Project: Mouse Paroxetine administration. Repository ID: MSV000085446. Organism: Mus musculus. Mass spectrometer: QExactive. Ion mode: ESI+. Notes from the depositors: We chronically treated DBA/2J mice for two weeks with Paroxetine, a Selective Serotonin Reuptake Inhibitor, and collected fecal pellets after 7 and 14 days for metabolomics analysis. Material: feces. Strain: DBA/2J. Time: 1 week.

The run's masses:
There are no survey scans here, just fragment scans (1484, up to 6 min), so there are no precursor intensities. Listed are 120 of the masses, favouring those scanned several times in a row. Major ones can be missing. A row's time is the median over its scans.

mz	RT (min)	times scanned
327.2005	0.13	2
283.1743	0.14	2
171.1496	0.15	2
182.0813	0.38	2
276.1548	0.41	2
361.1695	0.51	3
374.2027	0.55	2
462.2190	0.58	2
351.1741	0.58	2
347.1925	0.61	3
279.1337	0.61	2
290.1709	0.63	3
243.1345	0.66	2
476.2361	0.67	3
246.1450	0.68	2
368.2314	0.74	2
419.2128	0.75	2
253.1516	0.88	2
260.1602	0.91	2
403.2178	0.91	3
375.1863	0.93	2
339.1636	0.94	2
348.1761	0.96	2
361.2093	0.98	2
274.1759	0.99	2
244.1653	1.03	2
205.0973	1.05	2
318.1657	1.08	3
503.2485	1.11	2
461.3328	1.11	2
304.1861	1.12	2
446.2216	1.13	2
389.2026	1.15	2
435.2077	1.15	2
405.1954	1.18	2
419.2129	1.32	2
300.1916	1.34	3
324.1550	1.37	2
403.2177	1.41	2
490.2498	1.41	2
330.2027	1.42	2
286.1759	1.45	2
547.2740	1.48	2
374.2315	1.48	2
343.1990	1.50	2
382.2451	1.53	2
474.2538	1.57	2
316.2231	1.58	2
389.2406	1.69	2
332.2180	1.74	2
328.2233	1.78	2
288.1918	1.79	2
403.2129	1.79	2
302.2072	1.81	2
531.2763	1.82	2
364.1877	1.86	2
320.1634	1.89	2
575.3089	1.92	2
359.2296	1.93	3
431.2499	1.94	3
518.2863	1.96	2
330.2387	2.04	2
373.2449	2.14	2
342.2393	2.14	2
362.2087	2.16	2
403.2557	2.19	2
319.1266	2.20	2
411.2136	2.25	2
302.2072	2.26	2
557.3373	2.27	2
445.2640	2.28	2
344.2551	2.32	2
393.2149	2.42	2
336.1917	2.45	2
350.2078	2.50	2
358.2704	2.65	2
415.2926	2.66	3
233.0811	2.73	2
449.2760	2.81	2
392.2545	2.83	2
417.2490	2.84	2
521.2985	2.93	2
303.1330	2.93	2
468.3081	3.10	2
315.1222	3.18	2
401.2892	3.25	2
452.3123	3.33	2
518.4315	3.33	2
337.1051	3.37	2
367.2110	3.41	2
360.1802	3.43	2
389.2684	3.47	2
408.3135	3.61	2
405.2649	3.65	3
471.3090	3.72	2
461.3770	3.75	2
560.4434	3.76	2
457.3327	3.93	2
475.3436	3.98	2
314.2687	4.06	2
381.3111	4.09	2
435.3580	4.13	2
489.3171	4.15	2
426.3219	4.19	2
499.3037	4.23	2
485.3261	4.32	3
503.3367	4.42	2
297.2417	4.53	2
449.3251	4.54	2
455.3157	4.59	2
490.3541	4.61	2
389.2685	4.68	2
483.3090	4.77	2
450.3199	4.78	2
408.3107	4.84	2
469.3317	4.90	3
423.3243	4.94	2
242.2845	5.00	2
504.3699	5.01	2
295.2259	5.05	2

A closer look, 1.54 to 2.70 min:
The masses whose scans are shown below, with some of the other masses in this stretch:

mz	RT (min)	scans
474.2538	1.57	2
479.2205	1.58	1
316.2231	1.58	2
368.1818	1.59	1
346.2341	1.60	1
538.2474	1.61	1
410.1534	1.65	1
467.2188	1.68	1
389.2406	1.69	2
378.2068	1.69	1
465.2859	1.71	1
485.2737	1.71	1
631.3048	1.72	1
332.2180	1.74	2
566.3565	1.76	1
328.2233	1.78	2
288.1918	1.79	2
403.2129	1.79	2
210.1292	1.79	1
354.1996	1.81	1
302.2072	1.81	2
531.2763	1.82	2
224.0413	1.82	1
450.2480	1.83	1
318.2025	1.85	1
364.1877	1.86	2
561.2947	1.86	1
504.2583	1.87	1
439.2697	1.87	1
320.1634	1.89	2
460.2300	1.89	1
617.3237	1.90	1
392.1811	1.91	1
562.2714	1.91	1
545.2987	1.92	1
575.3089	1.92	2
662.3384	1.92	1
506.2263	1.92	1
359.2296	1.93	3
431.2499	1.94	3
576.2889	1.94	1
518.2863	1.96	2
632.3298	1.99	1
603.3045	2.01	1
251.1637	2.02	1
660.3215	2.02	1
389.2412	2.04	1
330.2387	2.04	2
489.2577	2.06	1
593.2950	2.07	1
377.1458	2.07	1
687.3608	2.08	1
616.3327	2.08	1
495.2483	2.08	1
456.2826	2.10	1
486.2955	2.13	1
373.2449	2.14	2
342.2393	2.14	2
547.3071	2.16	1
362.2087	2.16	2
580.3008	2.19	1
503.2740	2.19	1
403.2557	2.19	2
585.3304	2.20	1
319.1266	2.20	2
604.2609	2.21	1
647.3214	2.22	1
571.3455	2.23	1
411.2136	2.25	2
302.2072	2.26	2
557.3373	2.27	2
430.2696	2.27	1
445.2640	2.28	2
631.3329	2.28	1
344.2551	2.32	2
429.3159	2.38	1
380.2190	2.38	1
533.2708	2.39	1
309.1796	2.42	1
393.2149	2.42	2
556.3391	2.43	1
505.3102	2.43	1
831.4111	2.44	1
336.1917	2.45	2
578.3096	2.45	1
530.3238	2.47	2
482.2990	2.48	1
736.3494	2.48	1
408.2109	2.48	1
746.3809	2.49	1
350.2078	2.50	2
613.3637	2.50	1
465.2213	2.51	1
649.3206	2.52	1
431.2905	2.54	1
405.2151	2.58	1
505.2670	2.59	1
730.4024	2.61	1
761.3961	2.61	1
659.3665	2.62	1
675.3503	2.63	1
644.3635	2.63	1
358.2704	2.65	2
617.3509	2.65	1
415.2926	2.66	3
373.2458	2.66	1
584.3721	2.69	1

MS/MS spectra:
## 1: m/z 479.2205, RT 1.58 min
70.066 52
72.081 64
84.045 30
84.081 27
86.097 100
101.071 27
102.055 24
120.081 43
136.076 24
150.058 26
Fragments with one fitting formula: 136.076 C8H10NO+, 102.055 C4H8NO2+, 101.071 C4H9N2O+, 86.097 C5H12N+, 84.081 C5H10N+, 84.045 C4H6NO+, 72.081 C4H10N+, 70.066 C4H8N+. Tentative formulas, best first: C24H35N2O6S+, score 0.48. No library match.

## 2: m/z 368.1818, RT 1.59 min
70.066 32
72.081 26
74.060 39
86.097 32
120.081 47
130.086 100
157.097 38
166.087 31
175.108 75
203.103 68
[M+H]+ of C17H25N3O6; a weak lead is Thr-Thr-Phe, CC(O)C(N)C(=O)NC(C(=O)NC(Cc1ccccc1)C(=O)O)C(C)O or something close to it. Class: Polypeptides.
Assigned peaks: 70.066: C4H8N+ | 72.081: C4H10N+ | 74.060: C3H8NO+ | 86.097: C5H12N+ | 130.086: C6H12NO2+ | 157.097: C7H13N2O2+ | 166.087: C9H12NO2+ | 175.108: C7H15N2O3+ loss of C10H11NO3 | 203.103: C8H15N2O4+ loss of C9H11NO2

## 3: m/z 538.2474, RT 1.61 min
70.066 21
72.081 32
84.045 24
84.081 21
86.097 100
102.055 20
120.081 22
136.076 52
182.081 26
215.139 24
Fragments with one fitting formula: 136.076 C8H10NO+, 102.055 C4H8NO2+, 86.097 C5H12N+, 84.081 C5H10N+, 84.045 C4H6NO+, 72.081 C4H10N+, 70.066 C4H8N+. No confident formula. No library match.

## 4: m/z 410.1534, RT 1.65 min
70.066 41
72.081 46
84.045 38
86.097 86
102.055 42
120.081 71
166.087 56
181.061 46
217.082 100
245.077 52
[M+H]+ of C18H23N3O8; a weak lead is Asp-Glu-Phe, NC(CC(=O)O)C(=O)NC(CCC(=O)O)C(=O)NC(Cc1ccccc1)C(=O)O or something close to it.
Assigned peaks: 70.066: C4H8N+ | 72.081: C4H10N+ | 84.045: C4H6NO+ | 86.097: C5H12N+ | 102.055: C4H8NO2+ | 166.087: C9H12NO2+ | 181.061: C8H9N2O3+ | 217.082: C8H13N2O5+ loss of C10H11NO3 | 245.077: C9H13N2O6+ loss of C9H11NO2
Ranked candidates for C18H23N3O8 [M+H]+: Asp-Glu-Phe, NC(CC(=O)O)C(=O)NC(CCC(=O)O)C(=O)NC(Cc1ccccc1)C(=O)O 38% | Glu-Asp-Phe, NC(CCC(=O)O)C(=O)NC(CC(=O)O)C(=O)NC(Cc1ccccc1)C(=O)O 12% | something else 50%

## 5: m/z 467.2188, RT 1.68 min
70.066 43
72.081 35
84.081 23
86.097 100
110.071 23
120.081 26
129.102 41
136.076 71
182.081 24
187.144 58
Fragments with one fitting formula: 136.076 C8H10NO+, 110.071 C5H8N3+, 86.097 C5H12N+, 84.081 C5H10N+, 72.081 C4H10N+, 70.066 C4H8N+. No confident formula. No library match.

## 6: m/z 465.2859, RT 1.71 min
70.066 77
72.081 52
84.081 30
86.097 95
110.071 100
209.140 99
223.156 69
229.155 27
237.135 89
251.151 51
Fragments with one fitting formula: 110.071 C5H8N3+, 86.097 C5H12N+, 84.081 C5H10N+, 72.081 C4H10N+, 70.066 C4H8N+. Tentative formulas, best first: C27H37N4O3+, score 0.34. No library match.

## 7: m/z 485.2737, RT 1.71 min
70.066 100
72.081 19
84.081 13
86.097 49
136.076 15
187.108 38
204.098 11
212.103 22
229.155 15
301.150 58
Fragments with one fitting formula: 136.076 C8H10NO+, 86.097 C5H12N+, 84.081 C5H10N+, 72.081 C4H10N+, 70.066 C4H8N+. No confident formula. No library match.

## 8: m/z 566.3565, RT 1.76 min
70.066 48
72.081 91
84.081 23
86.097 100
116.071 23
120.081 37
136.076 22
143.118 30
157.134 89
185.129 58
Fragments with one fitting formula: 157.134 C8H17N2O+, 143.118 C7H15N2O+, 136.076 C8H10NO+, 116.071 C5H10NO2+, 86.097 C5H12N+, 84.081 C5H10N+, 72.081 C4H10N+, 70.066 C4H8N+. Tentative formulas, best first: C28H48N5O7+, score 0.16. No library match.

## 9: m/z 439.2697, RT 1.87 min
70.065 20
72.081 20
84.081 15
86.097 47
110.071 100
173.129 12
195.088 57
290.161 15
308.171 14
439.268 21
Fragments with one fitting formula: 173.129 C8H17N2O2+, 110.071 C5H8N3+, 86.097 C5H12N+, 84.081 C5H10N+, 72.081 C4H10N+, 70.065 C4H8N+. Tentative formulas, best first: C25H35N4O3+, score 0.18. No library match.

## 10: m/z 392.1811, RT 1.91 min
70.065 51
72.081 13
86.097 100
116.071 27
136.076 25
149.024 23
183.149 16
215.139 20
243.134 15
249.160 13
Ion formula probably C19H26N3O6+. Another ion of the same compound would help confirm this.
Assigned peaks: 70.065: C4H8N+ | 72.081: C4H10N+ | 86.097: C5H12N+ | 116.071: C5H10NO2+ | 136.076: C8H10NO+ | 149.024: C8H5O3+ | 183.149: C10H19N2O+ | 215.139: C10H19N2O3+ loss of C9H7NO3 | 243.134: C11H19N2O4+ loss of C8H7NO2 | 249.160: C14H21N2O2+ loss of C5H5NO4

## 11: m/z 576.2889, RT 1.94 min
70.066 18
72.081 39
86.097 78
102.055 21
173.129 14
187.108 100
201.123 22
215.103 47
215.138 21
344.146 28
Likely formula C24H41N5O11 ([M+H]+, ion C24H42N5O11+).
Assigned peaks: 70.066: C4H8N+ | 72.081: C4H10N+ | 86.097: C5H12N+ | 102.055: C4H8NO2+ | 173.129: C8H17N2O2+ | 187.108: C8H15N2O3+ | 201.123: C9H17N2O3+ | 215.103: C9H15N2O4+ | 215.138: C10H19N2O3+ | 344.146: C14H22N3O7+
Ranked candidates for C24H41N5O11 [M+H]+: CC(C)CC(NC(=O)C(CCC(=O)O)NC(=O)C(NC(=O)C(N)CC(=O)O)C(C)C)C(=O)NC(C(=O)O)C(C)O (in silico) 11% | something else 89%

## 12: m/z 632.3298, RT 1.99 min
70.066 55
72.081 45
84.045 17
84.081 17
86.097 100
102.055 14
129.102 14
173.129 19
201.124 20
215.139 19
Fragments with one fitting formula: 173.129 C8H17N2O2+, 102.055 C4H8NO2+, 86.097 C5H12N+, 84.081 C5H10N+, 84.045 C4H6NO+, 72.081 C4H10N+, 70.066 C4H8N+. No confident formula. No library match.

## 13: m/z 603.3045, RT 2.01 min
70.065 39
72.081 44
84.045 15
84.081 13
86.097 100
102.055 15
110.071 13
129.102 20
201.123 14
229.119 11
Fragments with one fitting formula: 110.071 C5H8N3+, 102.055 C4H8NO2+, 86.097 C5H12N+, 84.081 C5H10N+, 84.045 C4H6NO+, 72.081 C4H10N+, 70.065 C4H8N+. No confident formula. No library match.

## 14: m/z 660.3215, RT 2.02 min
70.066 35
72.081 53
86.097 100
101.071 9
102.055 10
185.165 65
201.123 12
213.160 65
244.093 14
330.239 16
Likely formula C27H45N7O12 ([M+H]+, ion C27H46N7O12+). A better scan would help confirm this.
Assigned peaks: 70.066: C4H8N+ | 72.081: C4H10N+ | 86.097: C5H12N+ | 101.071: C4H9N2O+ | 102.055: C4H8NO2+ | 185.165: C10H21N2O+ | 201.123: C9H17N2O3+ | 213.160: C11H21N2O2+ | 244.093: C9H14N3O5+ | 330.239: C16H32N3O4+

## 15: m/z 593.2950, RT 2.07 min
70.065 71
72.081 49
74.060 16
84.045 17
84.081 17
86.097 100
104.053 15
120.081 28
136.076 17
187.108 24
Fragments with one fitting formula: 136.076 C8H10NO+, 86.097 C5H12N+, 84.081 C5H10N+, 84.045 C4H6NO+, 74.060 C3H8NO+, 72.081 C4H10N+, 70.065 C4H8N+. No confident formula. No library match.

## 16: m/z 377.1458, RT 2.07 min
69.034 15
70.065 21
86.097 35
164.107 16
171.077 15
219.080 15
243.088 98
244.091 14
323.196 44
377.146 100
[M+H]+ of C17H20N4O6, probably Riboflavin, Cc1cc2nc3c(=O)[nH]c(=O)nc-3n(CC(O)C(O)C(O)CO)c2cc1C. Class: Pteridines and derivatives.
Assigned peaks: 69.034: C4H5O+ | 70.065: C4H8N+ | 86.097: C5H12N+ | 164.107: C10H14NO+ | 171.077: C7H11N2O3+ | 377.146: precursor
Ranked candidates for C17H20N4O6 [M+H]+: Riboflavin, Cc1cc2nc3c(=O)[nH]c(=O)nc-3n(CC(O)C(O)C(O)CO)c2cc1C 80% | Cc1cc2nc3[nH]c(=O)n(CC(O)C(O)C(O)CO)c(=O)c3nc2cc1C 4% | something else 16%

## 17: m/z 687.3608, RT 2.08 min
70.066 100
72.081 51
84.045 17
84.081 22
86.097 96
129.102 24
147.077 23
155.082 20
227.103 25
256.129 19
Fragments with one fitting formula: 155.082 C7H11N2O2+, 147.077 C5H11N2O3+, 86.097 C5H12N+, 84.081 C5H10N+, 84.045 C4H6NO+, 72.081 C4H10N+, 70.066 C4H8N+. No confident formula. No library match.

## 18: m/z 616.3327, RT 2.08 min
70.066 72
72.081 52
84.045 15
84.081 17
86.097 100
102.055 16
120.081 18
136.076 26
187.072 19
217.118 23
Fragments with one fitting formula: 136.076 C8H10NO+, 102.055 C4H8NO2+, 86.097 C5H12N+, 84.081 C5H10N+, 84.045 C4H6NO+, 72.081 C4H10N+, 70.066 C4H8N+. No confident formula. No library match.

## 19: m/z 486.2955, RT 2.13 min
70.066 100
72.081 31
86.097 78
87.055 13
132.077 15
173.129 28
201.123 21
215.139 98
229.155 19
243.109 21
Likely formula C22H39N5O7 ([M+H]+, ion C22H40N5O7+).
Assigned peaks: 70.066: C4H8N+ | 72.081: C4H10N+ | 86.097: C5H12N+ | 87.055: C3H7N2O+ | 132.077: C4H10N3O2+ | 173.129: C8H17N2O2+ | 201.123: C9H17N2O3+ | 215.139: C10H19N2O3+ | 229.155: C11H21N2O3+ | 243.109: C9H15N4O4+

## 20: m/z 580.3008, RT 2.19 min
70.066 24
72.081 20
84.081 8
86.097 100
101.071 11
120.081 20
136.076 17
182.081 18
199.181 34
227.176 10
Fragments with one fitting formula: 136.076 C8H10NO+, 101.071 C4H9N2O+, 86.097 C5H12N+, 84.081 C5H10N+, 72.081 C4H10N+, 70.066 C4H8N+. No confident formula. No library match.

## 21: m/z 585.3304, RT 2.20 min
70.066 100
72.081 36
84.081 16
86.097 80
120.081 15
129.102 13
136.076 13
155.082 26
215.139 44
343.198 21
Fragments with one fitting formula: 155.082 C7H11N2O2+, 136.076 C8H10NO+, 86.097 C5H12N+, 84.081 C5H10N+, 72.081 C4H10N+, 70.066 C4H8N+. No confident formula. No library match.

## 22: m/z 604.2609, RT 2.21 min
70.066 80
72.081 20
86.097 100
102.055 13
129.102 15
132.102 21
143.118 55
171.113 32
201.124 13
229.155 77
Fragments with one fitting formula: 143.118 C7H15N2O+, 132.102 C6H14NO2+, 102.055 C4H8NO2+, 86.097 C5H12N+, 72.081 C4H10N+, 70.066 C4H8N+. Tentative formulas, best first: C28H38N5O10+, score 0.09. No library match.

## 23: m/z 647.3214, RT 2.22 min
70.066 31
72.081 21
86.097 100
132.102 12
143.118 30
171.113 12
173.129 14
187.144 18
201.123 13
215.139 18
Ion formula probably C27H47N6O12+. A better scan would help confirm this.
Assigned peaks: 70.066: C4H8N+ | 72.081: C4H10N+ | 86.097: C5H12N+ | 132.102: C6H14NO2+ | 143.118: C7H15N2O+ | 171.113: C8H15N2O2+ | 173.129: C8H17N2O2+ | 187.144: C9H19N2O2+ | 201.123: C9H17N2O3+ | 215.139: C10H19N2O3+

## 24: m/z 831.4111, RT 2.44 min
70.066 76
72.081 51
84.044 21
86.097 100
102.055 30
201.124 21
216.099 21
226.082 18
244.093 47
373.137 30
Fragments with one fitting formula: 102.055 C4H8NO2+, 86.097 C5H12N+, 84.044 C4H6NO+, 72.081 C4H10N+, 70.066 C4H8N+. No confident formula. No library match.

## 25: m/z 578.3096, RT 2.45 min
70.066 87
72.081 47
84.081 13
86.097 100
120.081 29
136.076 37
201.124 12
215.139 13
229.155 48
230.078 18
Fragments with one fitting formula: 136.076 C8H10NO+, 86.097 C5H12N+, 84.081 C5H10N+, 72.081 C4H10N+, 70.066 C4H8N+. No confident formula. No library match.

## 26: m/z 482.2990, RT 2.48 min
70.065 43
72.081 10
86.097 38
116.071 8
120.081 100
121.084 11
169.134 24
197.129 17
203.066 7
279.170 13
Ion formula probably C23H40N5O6+. This spectrum alone may not be enough to confirm it.
Assigned peaks: 70.065: C4H8N+ | 72.081: C4H10N+ | 86.097: C5H12N+ | 116.071: C5H10NO2+ | 169.134: C9H17N2O+ | 197.129: C10H17N2O2+ | 203.066: C7H11N2O5+ | 279.170: C15H23N2O3+

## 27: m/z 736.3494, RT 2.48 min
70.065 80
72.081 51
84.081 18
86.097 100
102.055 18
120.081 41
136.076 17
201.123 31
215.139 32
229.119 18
Fragments with one fitting formula: 136.076 C8H10NO+, 102.055 C4H8NO2+, 86.097 C5H12N+, 84.081 C5H10N+, 72.081 C4H10N+, 70.065 C4H8N+. No confident formula. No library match.

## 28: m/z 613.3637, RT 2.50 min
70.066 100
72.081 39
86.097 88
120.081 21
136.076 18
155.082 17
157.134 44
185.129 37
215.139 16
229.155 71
Fragments with one fitting formula: 157.134 C8H17N2O+, 155.082 C7H11N2O2+, 136.076 C8H10NO+, 86.097 C5H12N+, 72.081 C4H10N+, 70.066 C4H8N+. Tentative formulas, best first: C30H53N4O7S+, score 0.15. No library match.

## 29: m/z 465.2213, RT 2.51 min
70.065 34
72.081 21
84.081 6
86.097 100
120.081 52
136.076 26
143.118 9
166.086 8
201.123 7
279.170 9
Fragments with one fitting formula: 143.118 C7H15N2O+, 136.076 C8H10NO+, 86.097 C5H12N+, 84.081 C5H10N+, 72.081 C4H10N+, 70.065 C4H8N+. No confident formula. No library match.

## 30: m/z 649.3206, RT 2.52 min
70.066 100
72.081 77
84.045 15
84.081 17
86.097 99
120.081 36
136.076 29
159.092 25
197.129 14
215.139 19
Ion formula probably C30H45N6O10+. Class: Polypeptides. A better scan would help confirm this.
Assigned peaks: 70.066: C4H8N+ | 72.081: C4H10N+ | 84.045: C4H6NO+ | 84.081: C5H10N+ | 86.097: C5H12N+ | 136.076: C8H10NO+ | 159.092: C10H11N2+ | 197.129: C10H17N2O2+ | 215.139: C10H19N2O3+

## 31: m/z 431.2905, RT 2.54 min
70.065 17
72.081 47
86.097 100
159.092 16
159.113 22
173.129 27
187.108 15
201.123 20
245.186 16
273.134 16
Tentative formulas, best first: C25H39N2O4+, score 0.70. Top candidate: [M+H]+ of C25H38N2O4. If C25H39N2O4+: peaks explained: 245.186 C12H25N2O3+, 201.123 C9H17N2O3+, 187.108 C8H15N2O3+, 173.129 C8H17N2O2+, 159.113 C7H15N2O2+, 159.092 C10H11N2+, 86.097 C5H12N+, 72.081 C4H10N+, 70.065 C4H8N+. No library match.

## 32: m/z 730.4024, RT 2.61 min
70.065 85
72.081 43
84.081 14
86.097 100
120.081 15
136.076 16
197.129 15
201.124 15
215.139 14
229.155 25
Fragments with one fitting formula: 86.097 C5H12N+, 84.081 C5H10N+, 72.081 C4H10N+, 70.065 C4H8N+. No confident formula. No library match.

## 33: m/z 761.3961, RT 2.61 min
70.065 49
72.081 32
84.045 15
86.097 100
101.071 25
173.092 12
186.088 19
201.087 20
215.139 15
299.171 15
Fragments with one fitting formula: 173.092 C7H13N2O3+, 101.071 C4H9N2O+, 86.097 C5H12N+, 84.045 C4H6NO+, 72.081 C4H10N+, 70.065 C4H8N+. No confident formula. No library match.

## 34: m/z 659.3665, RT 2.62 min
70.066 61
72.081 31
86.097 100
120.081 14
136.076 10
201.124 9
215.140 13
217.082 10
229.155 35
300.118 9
Fragments with one fitting formula: 136.076 C8H10NO+, 86.097 C5H12N+, 72.081 C4H10N+, 70.066 C4H8N+. No confident formula. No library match.

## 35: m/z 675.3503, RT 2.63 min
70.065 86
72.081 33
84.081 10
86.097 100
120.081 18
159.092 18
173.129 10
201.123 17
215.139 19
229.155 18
Ion formula probably C36H47N6O7+. Another ion of the same compound would help confirm this.
Assigned peaks: 70.065: C4H8N+ | 72.081: C4H10N+ | 84.081: C5H10N+ | 86.097: C5H12N+ | 159.092: C10H11N2+ | 173.129: C8H17N2O2+ | 201.123: C9H17N2O3+ | 215.139: C10H19N2O3+ | 229.155: C11H21N2O3+

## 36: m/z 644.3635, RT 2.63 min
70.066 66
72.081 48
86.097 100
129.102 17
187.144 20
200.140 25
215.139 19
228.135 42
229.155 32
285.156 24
Ion formula probably C28H50N7O10+. This spectrum alone may not be enough to confirm it.
Assigned peaks: 70.066: C4H8N+ | 72.081: C4H10N+ | 86.097: C5H12N+ | 187.144: C9H19N2O2+ | 200.140: C9H18N3O2+ | 215.139: C10H19N2O3+ | 228.135: C10H18N3O3+ | 229.155: C11H21N2O3+

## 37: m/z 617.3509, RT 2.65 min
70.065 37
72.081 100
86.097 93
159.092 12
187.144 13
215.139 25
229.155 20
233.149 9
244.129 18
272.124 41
Ion formula probably C27H49N6O10+.
Assigned peaks: 70.065: C4H8N+ | 72.081: C4H10N+ | 86.097: C5H12N+ | 159.092: C10H11N2+ | 187.144: C9H19N2O2+ | 215.139: C10H19N2O3+ | 229.155: C11H21N2O3+ | 244.129: C10H18N3O4+ | 272.124: C11H18N3O5+

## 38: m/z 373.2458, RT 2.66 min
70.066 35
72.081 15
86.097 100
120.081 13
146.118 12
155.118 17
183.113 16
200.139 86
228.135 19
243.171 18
Ion formula probably C17H33N4O5+.
Assigned peaks: 70.066: C4H8N+ | 72.081: C4H10N+ | 86.097: C5H12N+ | 146.118: C7H16NO2+ | 155.118: C8H15N2O+ | 183.113: C9H15N2O2+ loss of C8H18N2O3 | 200.139: C9H18N3O2+ loss of C8H15NO3 | 228.135: C10H18N3O3+ loss of C7H15NO2 | 243.171: C12H23N2O3+ loss of C5H10N2O2

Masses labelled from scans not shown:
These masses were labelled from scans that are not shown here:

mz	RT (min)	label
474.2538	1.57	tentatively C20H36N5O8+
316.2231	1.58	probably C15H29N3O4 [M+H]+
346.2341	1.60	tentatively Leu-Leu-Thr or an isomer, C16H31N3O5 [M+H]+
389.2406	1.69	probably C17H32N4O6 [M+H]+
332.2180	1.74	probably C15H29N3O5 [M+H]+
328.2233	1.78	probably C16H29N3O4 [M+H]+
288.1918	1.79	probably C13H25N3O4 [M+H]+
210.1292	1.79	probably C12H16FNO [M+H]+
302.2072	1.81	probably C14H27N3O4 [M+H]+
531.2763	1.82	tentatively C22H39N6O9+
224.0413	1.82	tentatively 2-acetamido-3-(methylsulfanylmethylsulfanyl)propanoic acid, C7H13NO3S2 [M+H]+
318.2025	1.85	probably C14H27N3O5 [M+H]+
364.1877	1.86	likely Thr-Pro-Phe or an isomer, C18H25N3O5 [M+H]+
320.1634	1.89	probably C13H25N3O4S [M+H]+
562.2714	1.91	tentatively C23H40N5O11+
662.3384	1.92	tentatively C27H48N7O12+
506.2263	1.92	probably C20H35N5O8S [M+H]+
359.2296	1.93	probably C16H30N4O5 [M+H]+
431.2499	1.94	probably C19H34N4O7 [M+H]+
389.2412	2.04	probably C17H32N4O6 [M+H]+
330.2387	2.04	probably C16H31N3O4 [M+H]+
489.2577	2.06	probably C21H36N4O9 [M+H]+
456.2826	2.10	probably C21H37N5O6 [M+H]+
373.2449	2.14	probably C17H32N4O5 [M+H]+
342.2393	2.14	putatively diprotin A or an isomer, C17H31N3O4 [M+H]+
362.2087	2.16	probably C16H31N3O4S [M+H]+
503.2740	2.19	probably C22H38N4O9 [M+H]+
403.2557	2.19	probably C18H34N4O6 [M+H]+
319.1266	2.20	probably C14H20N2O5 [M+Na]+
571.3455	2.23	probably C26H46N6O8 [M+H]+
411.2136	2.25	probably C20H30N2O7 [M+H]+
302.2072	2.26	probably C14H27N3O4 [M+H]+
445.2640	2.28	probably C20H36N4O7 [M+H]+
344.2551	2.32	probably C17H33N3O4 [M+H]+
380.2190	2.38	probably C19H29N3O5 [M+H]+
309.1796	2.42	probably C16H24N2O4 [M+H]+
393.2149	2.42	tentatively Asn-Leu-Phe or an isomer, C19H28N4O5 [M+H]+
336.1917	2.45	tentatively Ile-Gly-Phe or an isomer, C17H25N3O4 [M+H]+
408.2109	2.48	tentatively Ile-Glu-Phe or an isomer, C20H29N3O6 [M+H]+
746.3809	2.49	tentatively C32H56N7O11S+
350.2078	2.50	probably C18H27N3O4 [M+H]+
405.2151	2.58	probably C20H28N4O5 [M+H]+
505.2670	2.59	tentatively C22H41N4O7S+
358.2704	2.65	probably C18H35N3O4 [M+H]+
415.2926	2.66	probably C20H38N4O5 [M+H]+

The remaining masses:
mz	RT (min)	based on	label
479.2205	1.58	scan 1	not assigned
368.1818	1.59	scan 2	tentatively Thr-Thr-Phe or an isomer, C17H25N3O6 [M+H]+
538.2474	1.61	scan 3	not assigned
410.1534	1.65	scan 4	tentatively Asp-Glu-Phe or an isomer, C18H23N3O8 [M+H]+
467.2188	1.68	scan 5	not assigned
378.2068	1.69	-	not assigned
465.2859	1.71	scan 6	not assigned
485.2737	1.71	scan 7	not assigned
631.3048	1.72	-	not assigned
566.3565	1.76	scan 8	not assigned
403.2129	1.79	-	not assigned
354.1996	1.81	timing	probably [M+Na]+ of the molecule that gives 332.2180 (C15H29N3O5)
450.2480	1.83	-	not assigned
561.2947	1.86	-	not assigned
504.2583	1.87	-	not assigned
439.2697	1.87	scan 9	not assigned
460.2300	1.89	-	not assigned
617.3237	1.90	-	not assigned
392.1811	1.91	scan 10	tentatively C19H26N3O6+
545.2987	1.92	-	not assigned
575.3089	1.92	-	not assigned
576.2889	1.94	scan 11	probably C24H41N5O11 [M+H]+
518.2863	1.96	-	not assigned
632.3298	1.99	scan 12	not assigned
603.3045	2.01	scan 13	not assigned
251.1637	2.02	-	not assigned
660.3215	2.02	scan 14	probably C27H45N7O12 [M+H]+
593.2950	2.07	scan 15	not assigned
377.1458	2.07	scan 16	likely Riboflavin, C17H20N4O6 [M+H]+
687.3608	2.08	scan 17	not assigned
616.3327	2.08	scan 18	not assigned
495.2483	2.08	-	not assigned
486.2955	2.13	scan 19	probably C22H39N5O7 [M+H]+
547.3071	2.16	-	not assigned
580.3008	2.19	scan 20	not assigned
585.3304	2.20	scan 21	not assigned
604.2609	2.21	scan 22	not assigned
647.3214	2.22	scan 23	tentatively C27H47N6O12+
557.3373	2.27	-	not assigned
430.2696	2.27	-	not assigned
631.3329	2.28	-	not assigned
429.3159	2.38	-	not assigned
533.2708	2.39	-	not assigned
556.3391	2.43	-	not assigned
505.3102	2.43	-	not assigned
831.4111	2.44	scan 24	not assigned
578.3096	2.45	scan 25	not assigned
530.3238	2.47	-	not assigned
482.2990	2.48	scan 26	tentatively C23H40N5O6+
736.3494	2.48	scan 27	not assigned
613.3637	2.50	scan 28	not assigned
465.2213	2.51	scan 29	not assigned
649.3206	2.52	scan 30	tentatively C30H45N6O10+
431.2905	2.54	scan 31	not assigned
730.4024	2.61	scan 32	not assigned
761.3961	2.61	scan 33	not assigned
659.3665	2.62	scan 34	not assigned
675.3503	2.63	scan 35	tentatively C36H47N6O7+
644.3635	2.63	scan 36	tentatively C28H50N7O10+
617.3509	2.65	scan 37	tentatively C27H49N6O10+
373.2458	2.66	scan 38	tentatively C17H33N4O5+
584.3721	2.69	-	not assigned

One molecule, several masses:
- At 1.74 min, 2 masses probably come from one molecule, C15H29N3O5: 332.2180 [M+H]+ and 354.1996 [M+Na]+.